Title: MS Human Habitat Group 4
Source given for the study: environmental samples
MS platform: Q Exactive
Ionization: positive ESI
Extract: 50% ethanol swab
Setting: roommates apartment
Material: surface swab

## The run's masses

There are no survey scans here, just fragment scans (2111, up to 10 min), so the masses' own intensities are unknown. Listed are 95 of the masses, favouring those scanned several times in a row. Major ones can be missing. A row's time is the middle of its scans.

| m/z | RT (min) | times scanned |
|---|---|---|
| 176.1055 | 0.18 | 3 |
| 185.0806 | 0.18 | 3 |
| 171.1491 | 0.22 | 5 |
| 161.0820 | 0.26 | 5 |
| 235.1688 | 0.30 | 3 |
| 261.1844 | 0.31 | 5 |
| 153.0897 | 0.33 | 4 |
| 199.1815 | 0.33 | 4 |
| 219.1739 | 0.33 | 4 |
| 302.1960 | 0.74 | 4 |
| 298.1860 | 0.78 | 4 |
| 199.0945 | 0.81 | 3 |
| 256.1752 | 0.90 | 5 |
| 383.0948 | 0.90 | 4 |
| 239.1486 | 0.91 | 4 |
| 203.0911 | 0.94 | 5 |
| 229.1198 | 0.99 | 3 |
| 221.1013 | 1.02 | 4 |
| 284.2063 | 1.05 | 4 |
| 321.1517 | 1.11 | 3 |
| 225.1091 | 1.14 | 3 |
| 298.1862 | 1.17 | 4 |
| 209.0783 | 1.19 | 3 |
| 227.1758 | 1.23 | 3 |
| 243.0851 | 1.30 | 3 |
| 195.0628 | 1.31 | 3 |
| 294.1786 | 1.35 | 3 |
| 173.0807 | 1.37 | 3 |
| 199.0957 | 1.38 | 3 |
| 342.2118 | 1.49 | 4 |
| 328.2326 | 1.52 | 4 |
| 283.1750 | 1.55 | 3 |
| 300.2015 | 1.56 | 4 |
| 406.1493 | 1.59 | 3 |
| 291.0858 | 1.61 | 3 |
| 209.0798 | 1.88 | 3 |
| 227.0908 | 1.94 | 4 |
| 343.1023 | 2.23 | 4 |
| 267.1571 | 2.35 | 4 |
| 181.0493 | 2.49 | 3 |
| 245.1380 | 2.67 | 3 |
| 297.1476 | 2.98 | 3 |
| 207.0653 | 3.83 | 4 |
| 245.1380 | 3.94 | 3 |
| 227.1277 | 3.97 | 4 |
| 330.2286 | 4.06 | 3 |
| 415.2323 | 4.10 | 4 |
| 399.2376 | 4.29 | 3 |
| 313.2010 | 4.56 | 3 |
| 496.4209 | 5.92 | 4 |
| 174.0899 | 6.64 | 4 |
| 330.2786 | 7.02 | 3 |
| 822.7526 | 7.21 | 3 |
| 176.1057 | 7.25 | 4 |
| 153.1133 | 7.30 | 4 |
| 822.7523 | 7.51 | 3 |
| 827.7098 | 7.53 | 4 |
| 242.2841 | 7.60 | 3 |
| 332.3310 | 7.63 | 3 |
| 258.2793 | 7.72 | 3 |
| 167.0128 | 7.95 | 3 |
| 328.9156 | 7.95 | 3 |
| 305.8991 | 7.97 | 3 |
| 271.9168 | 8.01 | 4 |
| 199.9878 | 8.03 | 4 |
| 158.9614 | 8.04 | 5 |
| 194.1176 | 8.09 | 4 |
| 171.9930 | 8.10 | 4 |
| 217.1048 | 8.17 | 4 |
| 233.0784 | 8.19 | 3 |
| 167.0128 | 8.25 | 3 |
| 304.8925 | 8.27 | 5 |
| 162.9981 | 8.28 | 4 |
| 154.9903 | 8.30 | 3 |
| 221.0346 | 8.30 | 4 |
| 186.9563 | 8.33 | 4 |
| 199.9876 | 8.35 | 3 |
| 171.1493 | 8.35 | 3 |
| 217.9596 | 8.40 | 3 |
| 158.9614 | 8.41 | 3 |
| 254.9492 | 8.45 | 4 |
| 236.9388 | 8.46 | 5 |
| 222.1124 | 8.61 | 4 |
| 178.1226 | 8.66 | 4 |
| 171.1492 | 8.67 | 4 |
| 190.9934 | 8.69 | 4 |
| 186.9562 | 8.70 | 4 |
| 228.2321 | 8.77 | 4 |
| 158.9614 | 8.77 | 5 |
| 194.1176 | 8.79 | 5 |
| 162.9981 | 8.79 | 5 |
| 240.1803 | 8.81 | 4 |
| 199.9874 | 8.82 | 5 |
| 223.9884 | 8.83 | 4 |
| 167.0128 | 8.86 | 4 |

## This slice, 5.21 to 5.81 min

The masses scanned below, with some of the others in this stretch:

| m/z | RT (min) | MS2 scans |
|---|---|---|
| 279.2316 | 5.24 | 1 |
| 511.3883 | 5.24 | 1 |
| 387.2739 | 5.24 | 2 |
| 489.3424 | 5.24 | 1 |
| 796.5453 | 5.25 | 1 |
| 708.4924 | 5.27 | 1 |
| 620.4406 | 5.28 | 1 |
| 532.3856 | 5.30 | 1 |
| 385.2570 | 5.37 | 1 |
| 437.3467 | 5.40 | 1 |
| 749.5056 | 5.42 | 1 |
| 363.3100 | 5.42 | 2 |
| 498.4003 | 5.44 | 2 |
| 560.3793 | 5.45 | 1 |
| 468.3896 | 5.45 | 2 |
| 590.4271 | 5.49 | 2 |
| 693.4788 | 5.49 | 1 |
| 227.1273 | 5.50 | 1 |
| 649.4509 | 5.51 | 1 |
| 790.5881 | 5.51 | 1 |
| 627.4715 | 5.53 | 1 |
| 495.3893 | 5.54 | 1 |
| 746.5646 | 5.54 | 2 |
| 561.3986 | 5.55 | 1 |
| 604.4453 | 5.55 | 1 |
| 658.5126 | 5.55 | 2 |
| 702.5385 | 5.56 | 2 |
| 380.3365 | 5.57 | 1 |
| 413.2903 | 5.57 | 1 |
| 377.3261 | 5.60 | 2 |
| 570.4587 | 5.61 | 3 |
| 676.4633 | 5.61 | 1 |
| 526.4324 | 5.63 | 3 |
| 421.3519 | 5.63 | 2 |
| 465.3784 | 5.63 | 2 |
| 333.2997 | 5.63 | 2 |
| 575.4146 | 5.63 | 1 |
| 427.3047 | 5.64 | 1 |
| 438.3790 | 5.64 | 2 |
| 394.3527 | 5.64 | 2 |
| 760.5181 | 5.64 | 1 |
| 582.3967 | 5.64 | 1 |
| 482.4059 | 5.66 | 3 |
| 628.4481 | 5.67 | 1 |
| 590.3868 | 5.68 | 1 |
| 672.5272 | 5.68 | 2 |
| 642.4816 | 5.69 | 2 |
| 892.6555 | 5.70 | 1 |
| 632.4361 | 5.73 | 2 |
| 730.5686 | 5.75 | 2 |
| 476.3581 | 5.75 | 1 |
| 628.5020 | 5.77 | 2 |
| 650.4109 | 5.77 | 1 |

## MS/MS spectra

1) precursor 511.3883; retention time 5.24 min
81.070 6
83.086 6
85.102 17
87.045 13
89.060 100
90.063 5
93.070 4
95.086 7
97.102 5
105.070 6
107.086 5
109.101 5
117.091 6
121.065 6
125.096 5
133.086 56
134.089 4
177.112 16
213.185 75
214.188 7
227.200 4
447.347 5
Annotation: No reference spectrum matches. Formula: undetermined. Low-mass fragments fit 125.096 C8H13O+, 121.065 C8H9O+, 117.091 C6H13O2+, 109.101 C8H13+, 105.070 C8H9+, 97.102 C7H13+, 95.086 C7H11+, 89.060 C4H9O2+, 87.045 C4H7O2+, 85.102 C6H13+, 83.086 C6H11+, 81.070 C6H9+.

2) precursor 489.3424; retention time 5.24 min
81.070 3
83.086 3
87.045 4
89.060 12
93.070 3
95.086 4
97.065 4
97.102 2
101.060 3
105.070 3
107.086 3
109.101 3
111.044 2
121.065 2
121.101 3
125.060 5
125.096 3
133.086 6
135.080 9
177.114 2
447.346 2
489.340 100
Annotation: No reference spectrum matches. Candidate ion formulas, none certain: C26H49O8+ 0.77. If right, neutral C26H48O8, [M+H]+. Assuming C26H49O8+: peaks explained: 135.080 C9H11O+, 125.096 C8H13O+, 125.060 C7H9O2+, 121.101 C9H13+, 121.065 C8H9O+, 111.044 C6H7O2+, 109.101 C8H13+, 107.086 C8H11+, 105.070 C8H9+, 101.060 C5H9O2+, 97.102 C7H13+, 97.065 C6H9O+, 95.086 C7H11+, 93.070 C7H9+, 89.060 C4H9O2+, 87.045 C4H7O2+, 83.086 C6H11+, 81.070 C6H9+.

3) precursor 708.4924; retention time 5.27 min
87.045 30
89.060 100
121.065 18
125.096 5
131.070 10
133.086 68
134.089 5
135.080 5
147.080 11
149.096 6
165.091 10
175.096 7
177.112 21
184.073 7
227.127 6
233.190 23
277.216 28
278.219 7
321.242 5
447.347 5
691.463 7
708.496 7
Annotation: [M+NH4]+ of C36H66O12; best candidate, uncertain: Octoxynol-11, CC(C)(C)CC(C)(C)c1ccc(OCCOCCOCCOCCOCCOCCOCCOCCOCCOCCOCCO)cc1.
Annotated peaks:
87.045: C4H7O2+
89.060: C4H9O2+
121.065: C8H9O+
125.096: C8H13O+
131.070: C6H11O3+
135.080: C9H11O+
147.080: C10H11O+
149.096: C10H13O+
165.091: C10H13O2+
175.096: C8H15O4+
177.112: C8H17O4+
233.190: C16H25O+
277.216: C18H29O2+
321.242: C20H33O3+
691.463: C36H67O12+ loss of NH3
708.496: precursor
Candidates for C36H66O12 [M+NH4]+, with the chance of each:
Octoxynol-11, CC(C)(C)CC(C)(C)c1ccc(OCCOCCOCCOCCOCCOCCOCCOCCOCCOCCOCCO)cc1, p=57%
CCCCCCCCc1ccc(OCCOCCOCCOCCOCCOCCOCCOCCOCCOCCOCCO)cc1, p=8%
something else, p=35%

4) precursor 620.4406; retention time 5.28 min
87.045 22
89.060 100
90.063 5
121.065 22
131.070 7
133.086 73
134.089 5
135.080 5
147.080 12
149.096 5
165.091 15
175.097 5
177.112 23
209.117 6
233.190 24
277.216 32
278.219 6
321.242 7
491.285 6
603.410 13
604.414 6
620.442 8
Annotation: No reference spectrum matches. Formula: undetermined. Low-mass fragments fit 149.096 C10H13O+, 135.080 C9H11O+, 131.070 C6H11O3+, 121.065 C8H9O+, 89.060 C4H9O2+, 87.045 C4H7O2+.

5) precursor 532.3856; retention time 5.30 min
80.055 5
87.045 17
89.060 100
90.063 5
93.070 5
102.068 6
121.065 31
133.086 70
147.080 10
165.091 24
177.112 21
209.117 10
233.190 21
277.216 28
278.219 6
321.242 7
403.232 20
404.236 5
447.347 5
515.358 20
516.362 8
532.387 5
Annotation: [M+NH4]+ of C28H50O8, probably CC(C)(C)CC(C)(C)c1ccc(OCCOCCOCCOCCOCCOCCOCCO)cc1. Class: Benzene and substituted derivatives.
Annotated peaks:
87.045: C4H7O2+
93.070: C7H9+
121.065: C8H9O+
147.080: C10H11O+
165.091: C10H13O2+
209.117: C12H17O3+
233.190: C16H25O+ from *CCOc1ccc(C(C)(C)CC(C)(C)C)cc1
277.216: C18H29O2+ from *CCOCCOc1ccc(C(C)(C)CC(C)(C)C)cc1
403.232: C20H35O8+ from *c1ccc(OCCOCCOCCOCCOCCOCCOCCO)cc1
515.358: C28H51O8+ loss of NH3
532.387: precursor
Candidates for C28H50O8 [M+NH4]+, with the chance of each:
CC(C)(C)CC(C)(C)c1ccc(OCCOCCOCCOCCOCCOCCOCCO)cc1, p=76%
something else, p=24%

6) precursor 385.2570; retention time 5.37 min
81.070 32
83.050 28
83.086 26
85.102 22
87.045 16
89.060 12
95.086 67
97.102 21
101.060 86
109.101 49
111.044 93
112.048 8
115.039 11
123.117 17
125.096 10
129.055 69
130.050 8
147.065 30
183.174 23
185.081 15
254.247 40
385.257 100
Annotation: Best ion formula, uncertain: C21H37O6+.
Annotated peaks:
81.070: C6H9+
83.050: C5H7O+
83.086: C6H11+
85.102: C6H13+
87.045: C4H7O2+
95.086: C7H11+
97.102: C7H13+
101.060: C5H9O2+
109.101: C8H13+
111.044: C6H7O2+
115.039: C5H7O3+
123.117: C9H15+
125.096: C8H13O+
129.055: C6H9O3+
147.065: C6H11O4+
183.174: C12H23O+
185.081: C9H13O4+
385.257: precursor

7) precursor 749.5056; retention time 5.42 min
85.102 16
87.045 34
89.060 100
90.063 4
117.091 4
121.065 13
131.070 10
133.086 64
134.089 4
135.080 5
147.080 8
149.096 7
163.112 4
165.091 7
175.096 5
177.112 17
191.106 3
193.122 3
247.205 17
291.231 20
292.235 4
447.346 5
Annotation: Tentatively CCCCCCCCCc1ccc(OCCOCCOCCOCCOCCOCCOCCOCCOCCOCCOCCOCCO)cc1 or a related isomer (C39H72O13, [M+H]+). Class: Phenol ethers.
Annotated peaks:
85.102: C6H13+
87.045: C4H7O2+
89.060: C4H9O2+
117.091: C6H13O2+
121.065: C8H9O+
131.070: C6H11O3+
135.080: C9H11O+
147.080: C10H11O+
149.096: C10H13O+
165.091: C10H13O2+
175.096: C8H15O4+
177.112: C8H17O4+
247.205: C17H27O+
291.231: C19H31O2+
Candidates for C39H72O13 [M+H]+, with the chance of each:
CCCCCCCCCc1ccc(OCCOCCOCCOCCOCCOCCOCCOCCOCCOCCOCCOCCO)cc1, p=38%
something else, p=62%

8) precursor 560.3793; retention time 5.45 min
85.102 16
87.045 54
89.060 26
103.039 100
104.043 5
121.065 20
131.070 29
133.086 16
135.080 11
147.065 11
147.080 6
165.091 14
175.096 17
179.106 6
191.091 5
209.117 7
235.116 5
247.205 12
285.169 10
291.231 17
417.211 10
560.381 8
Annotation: Tentatively CCCCCCCCCc1ccc(OCCOCCOCCOCCOCCOCCOCC(=O)O)cc1 or a related isomer (C29H50O9, [M+NH4]+).
Annotated peaks:
85.102: C6H13+
87.045: C4H7O2+
89.060: C4H9O2+
103.039: C4H7O3+
121.065: C8H9O+
131.070: C6H11O3+
135.080: C9H11O+
147.065: C6H11O4+
147.080: C10H11O+
165.091: C10H13O2+
175.096: C8H15O4+
179.106: C11H15O2+
191.091: C8H15O5+
209.117: C12H17O3+
247.205: C17H27O+
285.169: C15H25O5+
291.231: C19H31O2+
417.211: C20H33O9+ loss of C9H21N
560.381: precursor
Candidates for C29H50O9 [M+NH4]+, with the chance of each:
CCCCCCCCCc1ccc(OCCOCCOCCOCCOCCOCCOCC(=O)O)cc1, p=36%
CCC(C)CCC(CC)c1ccc(OCCOCCOCCOCCOCCOCCOCC(=O)O)cc1, p=8%
something else, p=56%

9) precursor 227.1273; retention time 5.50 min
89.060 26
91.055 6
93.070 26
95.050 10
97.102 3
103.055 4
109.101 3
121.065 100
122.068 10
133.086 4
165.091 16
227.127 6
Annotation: Best ion formula, uncertain: C12H19O4+. May be an in-source fragment.
Annotated peaks:
89.060: C4H9O2+ loss of C8H10O2
91.055: C7H7+ loss of C5H12O4
93.070: C7H9+ loss of C5H10O4
95.050: C6H7O+ loss of C6H12O3
103.055: C8H7+
121.065: C8H9O+ loss of C4H10O3
165.091: C10H13O2+ loss of C2H6O2
227.127: precursor

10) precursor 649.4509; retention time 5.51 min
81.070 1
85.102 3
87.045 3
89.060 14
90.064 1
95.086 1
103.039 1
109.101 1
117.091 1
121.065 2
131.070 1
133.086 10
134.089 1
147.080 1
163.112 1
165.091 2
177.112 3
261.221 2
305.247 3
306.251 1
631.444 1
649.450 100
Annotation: Tentatively CCCCCCCCCCCCOCCOCCOCCOCCOCCOCCOCCOCCOCCOCCO or a related isomer (C32H66O11, [M+Na]+). Class: Organooxygen compounds. This ion alone may not settle the call.
Annotated peaks:
81.070: C6H9+
85.102: C6H13+
87.045: C4H7O2+
89.060: C4H9O2+
95.086: C7H11+
103.039: C4H7O3+
109.101: C8H13+
117.091: C6H13O2+
121.065: C8H9O+
131.070: C6H11O3+
147.080: C10H11O+
163.112: C11H15O+
165.091: C10H13O2+
177.112: C8H17O4+
261.221: C18H29O+
649.450: precursor

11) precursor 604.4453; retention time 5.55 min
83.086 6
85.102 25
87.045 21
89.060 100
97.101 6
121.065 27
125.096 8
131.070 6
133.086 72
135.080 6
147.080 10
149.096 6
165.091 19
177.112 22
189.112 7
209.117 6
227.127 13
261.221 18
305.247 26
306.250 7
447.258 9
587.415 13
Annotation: C32H62NO9+; most likely C32H58O9 as [M+NH4]+. No structure assigned.
Annotated peaks:
83.086: C6H11+
85.102: C6H13+
87.045: C4H7O2+
97.101: C7H13+
121.065: C8H9O+
125.096: C8H13O+
131.070: C6H11O3+
135.080: C9H11O+
147.080: C10H11O+
149.096: C10H13O+
165.091: C10H13O2+
189.112: C9H17O4+
209.117: C12H17O3+
227.127: C12H19O4+
261.221: C18H29O+
305.247: C20H33O2+
447.258: C22H39O9+ loss of C10H23N
587.415: C32H59O9+ loss of NH3

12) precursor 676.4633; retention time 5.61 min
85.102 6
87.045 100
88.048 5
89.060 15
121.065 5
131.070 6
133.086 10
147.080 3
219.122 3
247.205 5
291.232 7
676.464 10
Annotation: [M+NH4]+ of C35H62O11; best candidate, uncertain: CCCCCCCCCc1ccc(OCCOCCOCCOCCOCCOCCOCCOCCOCCOC(C)=O)cc1. Class: Phenol ethers.
Annotated peaks:
85.102: C6H13+
87.045: C4H7O2+
89.060: C4H9O2+
121.065: C8H9O+
131.070: C6H11O3+
247.205: C17H27O+
291.232: C19H31O2+
676.464: precursor
Candidates for C35H62O11 [M+NH4]+, with the chance of each:
CCCCCCCCCc1ccc(OCCOCCOCCOCCOCCOCCOCCOCCOCCOC(C)=O)cc1, p=63%
something else, p=37%

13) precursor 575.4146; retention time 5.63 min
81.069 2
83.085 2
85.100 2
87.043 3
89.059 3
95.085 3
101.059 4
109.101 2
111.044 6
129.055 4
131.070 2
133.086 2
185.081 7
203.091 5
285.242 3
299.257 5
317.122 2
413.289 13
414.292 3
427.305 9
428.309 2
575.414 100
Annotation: Best ion formula, uncertain: C29H60NaO9+. This ion alone may not settle the call.
Annotated peaks:
81.069: C6H9+
83.085: C6H11+
85.100: C6H13+
87.043: C4H7O2+
89.059: C4H9O2+
95.085: C7H11+
109.101: C8H13+
111.044: C6H7O2+
129.055: C6H9O3+
131.070: C6H11O3+
185.081: C9H13O4+
203.091: C9H15O5+
285.242: C17H33O3+
299.257: C18H35O3+
413.289: C21H42NaO6+ loss of C8H18O3
427.305: C22H44NaO6+ loss of C7H16O3
575.414: precursor

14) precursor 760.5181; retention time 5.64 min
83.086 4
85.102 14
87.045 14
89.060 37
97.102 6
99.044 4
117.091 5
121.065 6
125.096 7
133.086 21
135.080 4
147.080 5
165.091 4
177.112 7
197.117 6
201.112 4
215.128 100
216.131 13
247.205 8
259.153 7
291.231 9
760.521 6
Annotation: C40H74NO12+; most likely C40H70O12 as [M+NH4]+. No structure assigned.
Annotated peaks:
85.102: C6H13+
87.045: C4H7O2+
89.060: C4H9O2+
97.102: C7H13+
117.091: C6H13O2+
121.065: C8H9O+
125.096: C8H13O+
135.080: C9H11O+
147.080: C10H11O+
165.091: C10H13O2+
177.112: C8H17O4+
197.117: C11H17O3+
215.128: C11H19O4+
247.205: C17H27O+
259.153: C13H23O5+
291.231: C19H31O2+
760.521: precursor
Candidates for C40H70O12 [M+NH4]+, with the chance of each:
CCCCCCCCCc1ccc(OCCOCCOCCOCCOCCOCCOCCOCCOC(=O)CCCCCCCC(=O)O)cc1 (in silico), p=10%
something else, p=90%

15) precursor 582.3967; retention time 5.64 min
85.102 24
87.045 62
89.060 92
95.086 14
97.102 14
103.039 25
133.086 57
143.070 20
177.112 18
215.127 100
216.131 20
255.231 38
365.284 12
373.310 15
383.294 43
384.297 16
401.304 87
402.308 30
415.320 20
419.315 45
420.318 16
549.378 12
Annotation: C32H56NO8+; most likely C32H52O8 as [M+NH4]+. No structure assigned.
Annotated peaks:
85.102: C6H13+
87.045: C4H7O2+
95.086: C7H11+
97.102: C7H13+
103.039: C4H7O3+
143.070: C7H11O3+
215.127: C11H19O4+
255.231: C16H31O2+
373.310: C25H41O2+
401.304: C26H41O3+ loss of C6H15NO5
415.320: C27H43O3+ loss of C5H13NO5
419.315: C26H43O4+ loss of C6H13NO4

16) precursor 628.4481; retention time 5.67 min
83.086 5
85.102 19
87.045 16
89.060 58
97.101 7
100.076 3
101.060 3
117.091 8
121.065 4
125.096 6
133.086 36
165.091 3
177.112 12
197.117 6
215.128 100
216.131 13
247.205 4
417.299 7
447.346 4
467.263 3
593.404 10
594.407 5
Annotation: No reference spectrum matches. Formula: undetermined. Low-mass fragments fit 125.096 C8H13O+, 117.091 C6H13O2+, 97.101 C7H13+, 89.060 C4H9O2+, 87.045 C4H7O2+, 85.102 C6H13+.

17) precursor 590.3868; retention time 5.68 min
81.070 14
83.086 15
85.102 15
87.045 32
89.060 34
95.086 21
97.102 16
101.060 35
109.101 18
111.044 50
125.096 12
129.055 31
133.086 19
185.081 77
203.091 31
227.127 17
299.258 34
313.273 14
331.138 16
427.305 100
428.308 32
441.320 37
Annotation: Best ion formula, uncertain: C30H56NO10+.
Annotated peaks:
81.070: C6H9+
83.086: C6H11+
85.102: C6H13+
87.045: C4H7O2+
89.060: C4H9O2+
95.086: C7H11+
97.102: C7H13+
101.060: C5H9O2+
109.101: C8H13+
111.044: C6H7O2+
125.096: C8H13O+
129.055: C6H9O3+
185.081: C9H13O4+
203.091: C9H15O5+
227.127: C12H19O4+
299.258: C18H35O3+
313.273: C19H37O3+
331.138: C15H23O8+
427.305: C24H43O6+ loss of C6H13NO4
441.320: C25H45O6+ loss of C5H11NO4

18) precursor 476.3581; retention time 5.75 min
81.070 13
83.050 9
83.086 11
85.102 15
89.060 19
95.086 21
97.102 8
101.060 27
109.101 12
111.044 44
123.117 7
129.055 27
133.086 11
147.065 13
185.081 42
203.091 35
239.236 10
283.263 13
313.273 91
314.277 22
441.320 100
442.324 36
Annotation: Best ion formula, uncertain: C25H50NO7+.
Annotated peaks:
81.070: C6H9+
83.050: C5H7O+
83.086: C6H11+
85.102: C6H13+
95.086: C7H11+
97.102: C7H13+
101.060: C5H9O2+
109.101: C8H13+
111.044: C6H7O2+
123.117: C9H15+
129.055: C6H9O3+
147.065: C6H11O4+
185.081: C9H13O4+
203.091: C9H15O5+
239.236: C16H31O+
283.263: C18H35O2+ loss of C7H15NO5
313.273: C19H37O3+ loss of C6H13NO4
441.320: C25H45O6+ loss of H2O + NH3

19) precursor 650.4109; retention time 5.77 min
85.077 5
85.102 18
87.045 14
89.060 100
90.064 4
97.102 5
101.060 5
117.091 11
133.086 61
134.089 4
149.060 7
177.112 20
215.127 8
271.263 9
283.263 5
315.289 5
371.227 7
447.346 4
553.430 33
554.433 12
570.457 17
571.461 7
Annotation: Tentatively CCCCCCCCCCCCCOCCOCCOCCOCCOCCOCCOCCOCCOS(=O)(=O)O or a related isomer (C29H60O12S, [M+NH4]+).
Annotated peaks:
85.102: C6H13+
87.045: C4H7O2+
89.060: C4H9O2+
97.102: C7H13+
101.060: C5H9O2+
117.091: C6H13O2+
149.060: C9H9O2+
177.112: C8H17O4+
215.127: C11H19O4+
271.263: C17H35O2+
283.263: C18H35O2+
315.289: C19H39O3+
371.227: C16H35O9+
553.430: C29H61O9+ loss of H3NO3S
Candidates for C29H60O12S [M+NH4]+, with the chance of each:
CCCCCCCCCCCCCOCCOCCOCCOCCOCCOCCOCCOCCOS(=O)(=O)O, p=40%
something else, p=60%

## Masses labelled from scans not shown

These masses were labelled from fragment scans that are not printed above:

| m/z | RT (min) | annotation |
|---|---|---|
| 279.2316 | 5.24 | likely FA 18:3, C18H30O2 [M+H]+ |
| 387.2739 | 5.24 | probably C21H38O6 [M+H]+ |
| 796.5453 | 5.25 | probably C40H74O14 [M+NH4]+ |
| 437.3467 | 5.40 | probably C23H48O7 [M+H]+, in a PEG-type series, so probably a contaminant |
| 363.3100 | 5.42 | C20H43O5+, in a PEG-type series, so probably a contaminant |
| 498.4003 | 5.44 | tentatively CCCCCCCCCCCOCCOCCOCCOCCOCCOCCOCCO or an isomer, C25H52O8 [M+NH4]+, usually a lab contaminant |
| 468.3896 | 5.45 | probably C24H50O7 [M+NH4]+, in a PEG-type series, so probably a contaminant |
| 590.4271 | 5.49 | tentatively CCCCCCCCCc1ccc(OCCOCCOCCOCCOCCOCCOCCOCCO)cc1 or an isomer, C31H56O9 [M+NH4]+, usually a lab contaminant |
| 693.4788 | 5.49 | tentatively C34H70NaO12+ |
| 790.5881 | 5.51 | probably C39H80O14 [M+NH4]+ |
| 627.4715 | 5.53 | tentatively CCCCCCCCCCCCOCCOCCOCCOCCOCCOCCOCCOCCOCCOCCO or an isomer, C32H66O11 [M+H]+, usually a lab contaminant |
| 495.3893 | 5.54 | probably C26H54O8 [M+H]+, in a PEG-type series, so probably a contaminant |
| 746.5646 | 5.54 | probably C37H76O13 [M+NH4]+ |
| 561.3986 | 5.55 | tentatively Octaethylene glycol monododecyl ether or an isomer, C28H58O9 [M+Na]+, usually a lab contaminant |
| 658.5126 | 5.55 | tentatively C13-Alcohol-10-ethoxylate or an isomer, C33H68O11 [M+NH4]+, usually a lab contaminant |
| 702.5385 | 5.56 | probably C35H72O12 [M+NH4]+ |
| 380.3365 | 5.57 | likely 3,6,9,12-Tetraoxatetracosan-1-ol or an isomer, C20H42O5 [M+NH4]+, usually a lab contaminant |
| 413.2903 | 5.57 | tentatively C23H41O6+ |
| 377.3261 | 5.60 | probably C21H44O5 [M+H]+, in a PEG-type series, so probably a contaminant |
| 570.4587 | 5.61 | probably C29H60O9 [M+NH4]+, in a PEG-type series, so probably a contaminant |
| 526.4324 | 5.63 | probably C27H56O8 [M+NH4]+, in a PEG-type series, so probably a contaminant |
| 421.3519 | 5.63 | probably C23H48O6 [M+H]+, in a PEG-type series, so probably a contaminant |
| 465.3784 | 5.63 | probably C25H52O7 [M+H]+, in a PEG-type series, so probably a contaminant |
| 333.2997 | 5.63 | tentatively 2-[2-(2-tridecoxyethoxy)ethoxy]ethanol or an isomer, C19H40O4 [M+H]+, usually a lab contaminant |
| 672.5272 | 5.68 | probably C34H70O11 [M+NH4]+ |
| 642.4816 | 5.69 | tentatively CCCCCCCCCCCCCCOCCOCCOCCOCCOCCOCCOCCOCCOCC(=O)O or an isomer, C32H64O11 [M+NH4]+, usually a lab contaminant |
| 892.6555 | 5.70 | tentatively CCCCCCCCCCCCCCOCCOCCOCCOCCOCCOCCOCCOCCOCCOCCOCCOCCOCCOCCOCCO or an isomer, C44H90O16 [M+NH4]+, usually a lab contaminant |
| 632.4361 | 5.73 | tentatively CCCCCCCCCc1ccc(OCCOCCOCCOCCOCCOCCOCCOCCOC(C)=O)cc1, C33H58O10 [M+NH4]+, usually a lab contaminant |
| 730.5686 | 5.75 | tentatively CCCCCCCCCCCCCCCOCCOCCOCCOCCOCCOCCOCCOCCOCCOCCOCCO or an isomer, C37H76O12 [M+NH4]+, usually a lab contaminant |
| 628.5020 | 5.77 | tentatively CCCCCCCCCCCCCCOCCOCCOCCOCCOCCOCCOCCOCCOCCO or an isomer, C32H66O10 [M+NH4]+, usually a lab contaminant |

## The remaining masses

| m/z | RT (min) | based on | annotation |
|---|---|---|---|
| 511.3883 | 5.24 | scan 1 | not assigned |
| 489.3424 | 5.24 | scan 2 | not assigned |
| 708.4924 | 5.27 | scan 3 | tentatively Octoxynol-11, C36H66O12 [M+NH4]+, usually a lab contaminant |
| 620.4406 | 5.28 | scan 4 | not assigned |
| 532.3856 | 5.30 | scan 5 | likely CC(C)(C)CC(C)(C)c1ccc(OCCOCCOCCOCCOCCOCCOCCO)cc1, C28H50O8 [M+NH4]+, usually a lab contaminant |
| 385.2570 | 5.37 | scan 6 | tentatively C21H37O6+ |
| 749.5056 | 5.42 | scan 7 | tentatively CCCCCCCCCc1ccc(OCCOCCOCCOCCOCCOCCOCCOCCOCCOCCOCCOCCO)cc1 or an isomer, C39H72O13 [M+H]+, usually a lab contaminant |
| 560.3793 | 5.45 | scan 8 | tentatively CCCCCCCCCc1ccc(OCCOCCOCCOCCOCCOCCOCC(=O)O)cc1 or an isomer, C29H50O9 [M+NH4]+, usually a lab contaminant |
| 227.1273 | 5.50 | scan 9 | tentatively C12H19O4+ |
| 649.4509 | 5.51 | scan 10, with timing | probably [M+Na]+ of the molecule that gives 627.4715 (tentatively CCCCCCCCCCCCOCCOCCOCCOCCOCCOCCOCCOCCOCCOCCO or an isomer), usually a lab contaminant |
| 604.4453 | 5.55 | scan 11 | probably C32H58O9 [M+NH4]+ |
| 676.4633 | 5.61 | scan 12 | tentatively CCCCCCCCCc1ccc(OCCOCCOCCOCCOCCOCCOCCOCCOCCOC(C)=O)cc1, C35H62O11 [M+NH4]+, usually a lab contaminant |
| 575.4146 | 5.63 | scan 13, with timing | probably [M+Na]+ of the molecule that gives 570.4587 (C29H60O9), in a PEG-type series, so probably a contaminant |
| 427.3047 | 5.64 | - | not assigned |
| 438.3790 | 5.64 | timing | probably [M+NH4]+ of the molecule that gives 421.3519 (C23H48O6), in a PEG-type series, so probably a contaminant |
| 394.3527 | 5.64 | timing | probably [M+NH4]+ of the molecule that gives 377.3261 (C21H44O5), in a PEG-type series, so probably a contaminant |
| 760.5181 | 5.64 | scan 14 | probably C40H70O12 [M+NH4]+ |
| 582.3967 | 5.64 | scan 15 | probably C32H52O8 [M+NH4]+ |
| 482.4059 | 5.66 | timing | probably [M+NH4]+ of the molecule that gives 465.3784 (C25H52O7), in a PEG-type series, so probably a contaminant |
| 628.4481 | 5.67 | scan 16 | not assigned |
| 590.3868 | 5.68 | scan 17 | tentatively C30H56NO10+ |
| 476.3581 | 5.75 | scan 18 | tentatively C25H50NO7+ |
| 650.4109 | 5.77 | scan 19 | tentatively CCCCCCCCCCCCCOCCOCCOCCOCCOCCOCCOCCOCCOS(=O)(=O)O or an isomer, C29H60O12S [M+NH4]+, usually a lab contaminant |

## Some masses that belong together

- At 5.53 min, 2 masses probably come from one molecule, tentatively CCCCCCCCCCCCOCCOCCOCCOCCOCCOCCOCCOCCOCCOCCO or an isomer (C32H66O11), usually a lab contaminant: 627.4715 [M+H]+ and 649.4509 [M+Na]+.
- At 5.60 min, 2 masses probably come from one molecule, C21H44O5, in a PEG-type series, so probably a contaminant: 377.3261 [M+H]+ and 394.3527 [M+NH4]+.
- At 5.61 min, 2 masses probably come from one molecule, C29H60O9, in a PEG-type series, so probably a contaminant: 570.4587 [M+NH4]+ and 575.4146 [M+Na]+.
- At 5.63 min, 2 masses probably come from one molecule, C23H48O6, in a PEG-type series, so probably a contaminant: 421.3519 [M+H]+ and 438.3790 [M+NH4]+.
- At 5.63 min, 2 masses probably come from one molecule, C25H52O7, in a PEG-type series, so probably a contaminant: 465.3784 [M+H]+ and 482.4059 [M+NH4]+.